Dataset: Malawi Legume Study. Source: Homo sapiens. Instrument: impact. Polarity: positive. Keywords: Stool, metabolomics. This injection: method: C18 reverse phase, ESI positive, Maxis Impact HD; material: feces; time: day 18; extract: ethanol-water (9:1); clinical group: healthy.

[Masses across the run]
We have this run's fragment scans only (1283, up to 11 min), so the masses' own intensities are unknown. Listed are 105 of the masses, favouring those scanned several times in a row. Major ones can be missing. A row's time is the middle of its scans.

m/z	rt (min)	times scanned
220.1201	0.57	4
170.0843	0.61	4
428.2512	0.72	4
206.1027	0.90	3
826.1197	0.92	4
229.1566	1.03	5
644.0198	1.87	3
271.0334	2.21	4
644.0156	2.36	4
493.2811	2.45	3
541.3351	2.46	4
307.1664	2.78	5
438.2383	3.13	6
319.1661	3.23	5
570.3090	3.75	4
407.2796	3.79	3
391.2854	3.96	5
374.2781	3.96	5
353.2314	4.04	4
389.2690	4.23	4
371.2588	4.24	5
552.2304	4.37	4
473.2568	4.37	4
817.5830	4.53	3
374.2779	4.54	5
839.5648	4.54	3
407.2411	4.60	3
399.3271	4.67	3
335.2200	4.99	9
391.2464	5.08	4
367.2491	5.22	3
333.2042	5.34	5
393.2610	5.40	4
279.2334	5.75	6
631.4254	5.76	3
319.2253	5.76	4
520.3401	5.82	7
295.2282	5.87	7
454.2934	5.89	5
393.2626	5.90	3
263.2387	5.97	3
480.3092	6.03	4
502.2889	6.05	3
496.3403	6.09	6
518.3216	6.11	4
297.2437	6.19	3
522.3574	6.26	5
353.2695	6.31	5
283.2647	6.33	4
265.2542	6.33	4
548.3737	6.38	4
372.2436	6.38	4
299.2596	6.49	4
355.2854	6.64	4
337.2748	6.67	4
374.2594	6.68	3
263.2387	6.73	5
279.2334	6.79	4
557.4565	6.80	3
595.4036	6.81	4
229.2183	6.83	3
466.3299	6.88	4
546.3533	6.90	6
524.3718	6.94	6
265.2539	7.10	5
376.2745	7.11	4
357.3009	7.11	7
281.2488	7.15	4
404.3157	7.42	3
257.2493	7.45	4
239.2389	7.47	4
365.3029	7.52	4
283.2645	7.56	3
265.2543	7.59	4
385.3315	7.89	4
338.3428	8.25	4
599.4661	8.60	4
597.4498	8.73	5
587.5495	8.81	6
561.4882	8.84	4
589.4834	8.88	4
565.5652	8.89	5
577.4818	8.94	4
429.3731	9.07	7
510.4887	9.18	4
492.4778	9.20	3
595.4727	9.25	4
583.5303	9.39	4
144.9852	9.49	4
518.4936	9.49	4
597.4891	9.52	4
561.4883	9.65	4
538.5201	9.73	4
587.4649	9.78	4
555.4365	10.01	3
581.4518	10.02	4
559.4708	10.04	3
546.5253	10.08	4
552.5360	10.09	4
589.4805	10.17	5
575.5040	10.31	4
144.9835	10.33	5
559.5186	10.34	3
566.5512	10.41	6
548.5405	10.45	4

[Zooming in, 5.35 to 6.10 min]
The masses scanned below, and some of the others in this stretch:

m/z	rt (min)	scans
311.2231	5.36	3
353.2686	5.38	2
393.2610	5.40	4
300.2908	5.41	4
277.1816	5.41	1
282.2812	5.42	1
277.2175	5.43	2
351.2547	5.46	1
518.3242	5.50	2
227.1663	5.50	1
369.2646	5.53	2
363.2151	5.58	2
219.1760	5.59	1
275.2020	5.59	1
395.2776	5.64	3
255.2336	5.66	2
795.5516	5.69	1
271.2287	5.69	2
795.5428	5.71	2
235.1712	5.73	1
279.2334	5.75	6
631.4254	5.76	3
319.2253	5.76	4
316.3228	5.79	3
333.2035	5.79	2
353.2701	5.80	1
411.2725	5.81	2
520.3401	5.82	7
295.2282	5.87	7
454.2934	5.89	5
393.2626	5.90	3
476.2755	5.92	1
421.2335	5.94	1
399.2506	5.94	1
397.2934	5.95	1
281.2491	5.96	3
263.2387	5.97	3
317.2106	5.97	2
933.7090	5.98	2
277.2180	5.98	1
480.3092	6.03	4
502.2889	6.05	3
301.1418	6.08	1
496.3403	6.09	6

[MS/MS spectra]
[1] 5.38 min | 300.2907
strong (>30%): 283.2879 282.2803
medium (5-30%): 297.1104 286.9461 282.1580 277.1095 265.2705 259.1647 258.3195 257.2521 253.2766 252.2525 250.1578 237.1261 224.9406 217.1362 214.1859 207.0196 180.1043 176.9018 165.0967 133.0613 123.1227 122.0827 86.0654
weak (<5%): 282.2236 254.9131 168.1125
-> Ion formula C18H38NO2+; adduct and structure open.
Peaks:
  282.2803 C18H36NO+ (H2O lost)

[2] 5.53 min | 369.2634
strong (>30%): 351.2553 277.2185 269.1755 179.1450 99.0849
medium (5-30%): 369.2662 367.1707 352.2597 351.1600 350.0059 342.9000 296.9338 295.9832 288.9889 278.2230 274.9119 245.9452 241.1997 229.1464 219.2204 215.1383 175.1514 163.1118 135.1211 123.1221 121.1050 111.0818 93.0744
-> Likely formula C21H36O5 ([M+H]+, ion C21H37O5+).

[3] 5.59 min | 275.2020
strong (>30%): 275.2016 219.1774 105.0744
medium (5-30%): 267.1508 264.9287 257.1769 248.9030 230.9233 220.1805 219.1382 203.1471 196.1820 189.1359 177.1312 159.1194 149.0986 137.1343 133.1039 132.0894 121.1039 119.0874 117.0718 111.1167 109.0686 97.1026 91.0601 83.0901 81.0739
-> Best ion formula, uncertain: C18H27O2+. This spectrum alone may not be enough to confirm it. Some main peaks are unassigned, so the spectrum may be mixed.

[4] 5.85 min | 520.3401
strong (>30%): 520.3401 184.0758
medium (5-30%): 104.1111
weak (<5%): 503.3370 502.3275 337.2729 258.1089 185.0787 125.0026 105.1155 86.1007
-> Lipid LPC 18:2 (C26H50NO7P, [M+H]+), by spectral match. (lysophosphatidylcholine).
Peaks:
  520.3401 C26H51NO7P+ precursor
  502.3275 C26H49NO6P+ (H2O lost)
  184.0758 C12H10NO+

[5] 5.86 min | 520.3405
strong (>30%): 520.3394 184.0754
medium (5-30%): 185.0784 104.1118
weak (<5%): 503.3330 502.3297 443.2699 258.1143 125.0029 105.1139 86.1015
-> [M+H]+ of LPC 18:2, C26H50NO7P; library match, given at the level the spectrum supports. Belongs to lysophosphatidylcholine.
Peaks:
  520.3394 C26H51NO7P+ precursor
  502.3297 C26H49NO6P+ (H2O lost)
  184.0754 C12H10NO+

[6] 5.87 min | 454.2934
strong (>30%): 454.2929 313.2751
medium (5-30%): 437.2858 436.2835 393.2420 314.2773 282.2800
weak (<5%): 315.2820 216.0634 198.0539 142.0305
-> Fragments are those of a lysophosphatidylethanolamine. Mass fits LPE 16:0, C21H44NO7P, as [M+H]+.
Peaks:
  454.2929 C21H45NO7P+ precursor
  436.2835 C21H43NO6P+ (H2O lost)
  393.2420 C19H38O6P+ (C2H7NO lost)
  313.2751 C19H37O3+
  282.2800 C18H36NO+
  216.0634 C5H15NO6P+

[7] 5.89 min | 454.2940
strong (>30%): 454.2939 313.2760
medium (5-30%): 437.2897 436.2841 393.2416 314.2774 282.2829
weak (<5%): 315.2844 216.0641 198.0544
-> lysophosphatidylethanolamine; LPE 16:0; C21H44NO7P; [M+H]+.
Peaks:
  454.2939 C21H45NO7P+ precursor
  436.2841 C21H43NO6P+ (H2O lost)
  393.2416 C19H38O6P+ (C2H7NO lost)
  313.2760 C19H37O3+

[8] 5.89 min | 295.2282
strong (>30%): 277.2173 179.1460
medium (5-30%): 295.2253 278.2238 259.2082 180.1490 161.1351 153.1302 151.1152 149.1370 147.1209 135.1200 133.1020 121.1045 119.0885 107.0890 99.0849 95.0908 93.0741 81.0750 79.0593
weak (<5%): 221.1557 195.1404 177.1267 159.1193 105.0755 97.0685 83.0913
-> Lipid FA 18:3;O (C18H30O3, [M+H]+), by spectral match. Belongs to fatty acid.
Peaks:
  295.2253 C18H31O3+ precursor
  277.2173 C18H29O2+ (H2O lost)
  177.1267 C12H17O+
  133.1020 C10H13+

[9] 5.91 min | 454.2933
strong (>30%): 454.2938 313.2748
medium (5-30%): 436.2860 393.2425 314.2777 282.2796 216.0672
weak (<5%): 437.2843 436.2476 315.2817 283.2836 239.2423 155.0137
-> Level 3: LPE 16:0 | C21H44NO7P | [M+H]+.
Peaks:
  454.2938 C21H45NO7P+ precursor
  436.2860 C21H43NO6P+ (H2O lost)
  393.2425 C19H38O6P+ (C2H7NO lost)
  313.2748 C19H37O3+
  282.2796 C18H36NO+

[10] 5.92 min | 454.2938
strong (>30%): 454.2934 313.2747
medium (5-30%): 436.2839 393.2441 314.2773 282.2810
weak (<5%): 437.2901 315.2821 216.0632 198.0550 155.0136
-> Fragments are those of a lysophosphatidylethanolamine. Mass fits LPE 16:0, C21H44NO7P, as [M+H]+.
Peaks:
  454.2934 C21H45NO7P+ precursor
  436.2839 C21H43NO6P+ (H2O lost)
  313.2747 C19H37O3+
  282.2810 C18H36NO+
  216.0632 C5H15NO6P+

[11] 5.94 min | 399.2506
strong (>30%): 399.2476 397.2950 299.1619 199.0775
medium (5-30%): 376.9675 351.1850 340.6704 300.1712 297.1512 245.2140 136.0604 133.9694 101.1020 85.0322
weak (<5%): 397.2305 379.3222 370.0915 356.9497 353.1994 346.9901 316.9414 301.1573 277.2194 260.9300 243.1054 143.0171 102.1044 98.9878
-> Best ion formula, uncertain: C18H40O7P+. Some main peaks are unassigned, so the spectrum may be mixed.

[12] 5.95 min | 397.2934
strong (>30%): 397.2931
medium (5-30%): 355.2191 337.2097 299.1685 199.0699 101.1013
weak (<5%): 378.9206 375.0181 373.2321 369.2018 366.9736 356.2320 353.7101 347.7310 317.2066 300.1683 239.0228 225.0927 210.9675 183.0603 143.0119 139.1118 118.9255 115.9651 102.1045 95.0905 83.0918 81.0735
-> Ion formula C21H42NaO5+; adduct and structure open. This ion alone may not settle the call.

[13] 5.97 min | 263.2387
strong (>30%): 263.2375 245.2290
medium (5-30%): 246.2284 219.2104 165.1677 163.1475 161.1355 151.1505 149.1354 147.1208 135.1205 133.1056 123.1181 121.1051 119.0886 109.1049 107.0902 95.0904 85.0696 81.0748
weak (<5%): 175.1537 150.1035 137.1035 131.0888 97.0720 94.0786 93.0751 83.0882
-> Ion formula C18H31O+; adduct and structure open. A better scan would help confirm this.

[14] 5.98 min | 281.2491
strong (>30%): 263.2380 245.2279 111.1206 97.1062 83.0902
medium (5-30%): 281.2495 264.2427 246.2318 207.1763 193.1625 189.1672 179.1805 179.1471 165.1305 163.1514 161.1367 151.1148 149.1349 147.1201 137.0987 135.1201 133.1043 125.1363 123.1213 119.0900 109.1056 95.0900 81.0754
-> Ion formula C18H33O2+; adduct and structure open. A better scan would help confirm this. Some main peaks are unassigned, so the spectrum may be mixed.

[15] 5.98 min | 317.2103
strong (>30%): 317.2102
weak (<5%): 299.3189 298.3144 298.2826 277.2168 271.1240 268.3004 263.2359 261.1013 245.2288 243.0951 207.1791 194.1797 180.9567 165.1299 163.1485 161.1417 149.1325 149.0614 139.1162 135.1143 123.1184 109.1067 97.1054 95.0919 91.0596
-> Best ion formula, uncertain: C20H29O3+. A better scan would help confirm this.

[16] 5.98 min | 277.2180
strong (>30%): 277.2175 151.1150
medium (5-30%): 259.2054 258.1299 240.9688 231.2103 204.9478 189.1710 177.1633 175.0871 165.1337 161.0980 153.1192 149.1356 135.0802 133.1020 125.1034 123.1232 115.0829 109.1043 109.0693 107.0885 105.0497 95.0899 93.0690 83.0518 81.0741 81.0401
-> Best ion formula, uncertain: C18H29O2+.

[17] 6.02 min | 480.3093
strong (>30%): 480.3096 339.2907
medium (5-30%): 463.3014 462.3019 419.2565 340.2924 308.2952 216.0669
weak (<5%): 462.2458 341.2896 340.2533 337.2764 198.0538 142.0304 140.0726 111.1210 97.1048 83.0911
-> LPE 18:1, C23H46NO7P, [M+H]+; lysophosphatidylethanolamine by its class-specific fragments. The chain is known only by its carbons and double bonds.
Peaks:
  462.3019 C23H45NO6P+ (H2O lost)
  419.2565 C21H40O6P+ (C2H7NO lost)
  339.2907 C21H39O3+
  337.2764 C21H37O3+
  308.2952 C20H38NO+

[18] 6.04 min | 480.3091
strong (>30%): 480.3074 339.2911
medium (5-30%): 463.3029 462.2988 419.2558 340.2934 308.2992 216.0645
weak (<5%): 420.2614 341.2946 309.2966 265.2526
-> Fragments are those of a lysophosphatidylethanolamine. Mass fits LPE 18:1, C23H46NO7P, as [M+H]+.
Peaks:
  480.3074 C23H47NO7P+ precursor
  462.2988 C23H45NO6P+ (H2O lost)
  419.2558 C21H40O6P+ (C2H7NO lost)
  339.2911 C21H39O3+

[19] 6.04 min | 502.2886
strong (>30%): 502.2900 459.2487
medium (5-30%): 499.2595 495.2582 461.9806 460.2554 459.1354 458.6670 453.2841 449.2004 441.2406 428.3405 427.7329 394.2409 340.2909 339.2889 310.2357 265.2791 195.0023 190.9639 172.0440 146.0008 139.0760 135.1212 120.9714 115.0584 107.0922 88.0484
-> Comes out with scan 17, and the two masses fit one molecule, C23H46NO7P, as [M+H]+ there and [M+Na]+ here. A weak lead: LPE 18:1, C23H46NO7P, [M+Na]+.
Peaks:
  502.2900 C23H46NNaO7P+ precursor
  459.2487 C21H41NaO7P+ (C2H5N lost)
  441.2406 C21H39NaO6P+ (C2H7NO lost)
  195.0023 C3H9NaO6P+
  146.0008 C4H5NO3P+
  139.0760 C8H11O2+

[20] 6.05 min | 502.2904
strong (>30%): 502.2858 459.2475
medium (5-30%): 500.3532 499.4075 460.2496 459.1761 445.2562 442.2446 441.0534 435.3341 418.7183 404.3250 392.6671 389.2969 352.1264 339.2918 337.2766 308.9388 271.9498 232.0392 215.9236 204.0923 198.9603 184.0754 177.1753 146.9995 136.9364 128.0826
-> Elutes with scan 17, and the two masses fit one molecule, C23H46NO7P, as [M+H]+ there and [M+Na]+ here. The ion is then C23H46NNaO7P+.

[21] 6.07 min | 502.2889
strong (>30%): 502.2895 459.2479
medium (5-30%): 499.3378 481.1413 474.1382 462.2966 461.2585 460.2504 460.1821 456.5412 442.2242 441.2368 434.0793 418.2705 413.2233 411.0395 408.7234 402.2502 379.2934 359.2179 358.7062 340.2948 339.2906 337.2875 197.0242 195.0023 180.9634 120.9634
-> Comes out with scan 17, and the two masses fit one molecule, C23H46NO7P, as [M+H]+ there and [M+Na]+ here. A weak lead: LPE 18:1, C23H46NO7P, [M+Na]+.
Peaks:
  502.2895 C23H46NNaO7P+ precursor
  459.2479 C21H41NaO7P+ (C2H5N lost)
  441.2368 C21H39NaO6P+ (C2H7NO lost)
  339.2906 C21H39O3+
  337.2875 C18H42O3P+
  195.0023 C3H9NaO6P+

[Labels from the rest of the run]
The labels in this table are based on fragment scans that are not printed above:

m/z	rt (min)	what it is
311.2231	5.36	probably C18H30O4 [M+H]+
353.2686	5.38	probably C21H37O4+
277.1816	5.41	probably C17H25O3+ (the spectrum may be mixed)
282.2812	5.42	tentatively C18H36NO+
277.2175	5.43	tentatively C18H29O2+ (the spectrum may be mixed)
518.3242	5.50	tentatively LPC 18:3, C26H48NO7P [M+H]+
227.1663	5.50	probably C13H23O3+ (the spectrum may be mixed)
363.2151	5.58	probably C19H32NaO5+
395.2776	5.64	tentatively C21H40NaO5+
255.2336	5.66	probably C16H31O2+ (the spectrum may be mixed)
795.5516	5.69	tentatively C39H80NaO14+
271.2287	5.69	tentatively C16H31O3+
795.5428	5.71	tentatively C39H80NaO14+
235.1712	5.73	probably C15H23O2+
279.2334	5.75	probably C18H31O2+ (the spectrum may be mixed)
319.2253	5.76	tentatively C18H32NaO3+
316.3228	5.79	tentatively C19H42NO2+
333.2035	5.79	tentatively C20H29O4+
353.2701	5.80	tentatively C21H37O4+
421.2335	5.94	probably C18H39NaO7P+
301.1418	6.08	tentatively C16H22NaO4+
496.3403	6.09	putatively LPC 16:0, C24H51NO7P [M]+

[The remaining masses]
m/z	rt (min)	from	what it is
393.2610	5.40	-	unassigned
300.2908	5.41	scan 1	C18H38NO2+
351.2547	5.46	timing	probably [M+H-H2O]+ of the molecule that gives 369.2646 (C21H36O5)
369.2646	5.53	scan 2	probably C21H36O5 [M+H]+
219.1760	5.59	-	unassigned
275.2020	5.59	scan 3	tentatively C18H27O2+ (the spectrum may be mixed)
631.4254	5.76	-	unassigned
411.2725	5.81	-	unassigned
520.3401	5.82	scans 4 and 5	putatively LPC 18:2, C26H50NO7P [M+H]+
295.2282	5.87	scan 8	putatively FA 18:3;O, C18H30O3 [M+H]+
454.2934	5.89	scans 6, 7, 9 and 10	LPE 16:0, C21H44NO7P [M+H]+
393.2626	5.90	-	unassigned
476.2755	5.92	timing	probably [M+Na]+ of the molecule that gives 454.2934 (LPE 16:0)
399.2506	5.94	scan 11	tentatively C18H40O7P+ (the spectrum may be mixed)
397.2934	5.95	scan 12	probably C21H42NaO5+
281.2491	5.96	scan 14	probably C18H33O2+ (the spectrum may be mixed)
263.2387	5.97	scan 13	probably C18H31O+
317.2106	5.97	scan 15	tentatively C20H29O3+
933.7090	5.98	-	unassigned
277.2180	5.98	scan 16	tentatively C18H29O2+
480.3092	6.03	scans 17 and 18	LPE 18:1, C23H46NO7P [M+H]+
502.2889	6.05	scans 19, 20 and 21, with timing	probably [M+Na]+ of the molecule that gives 480.3092 (LPE 18:1)

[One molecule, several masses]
- At 5.53 min, 2 masses probably come from one molecule, C21H36O5: 369.2646 [M+H]+ and 351.2547 [M+H-H2O]+.
- At 5.89 min, 2 masses probably come from one molecule, LPE 16:0 (C21H44NO7P): 454.2934 [M+H]+ and 476.2755 [M+Na]+.
- At 6.03 min, 2 masses probably come from one molecule, LPE 18:1 (C23H46NO7P): 480.3092 [M+H]+ and 502.2889 [M+Na]+.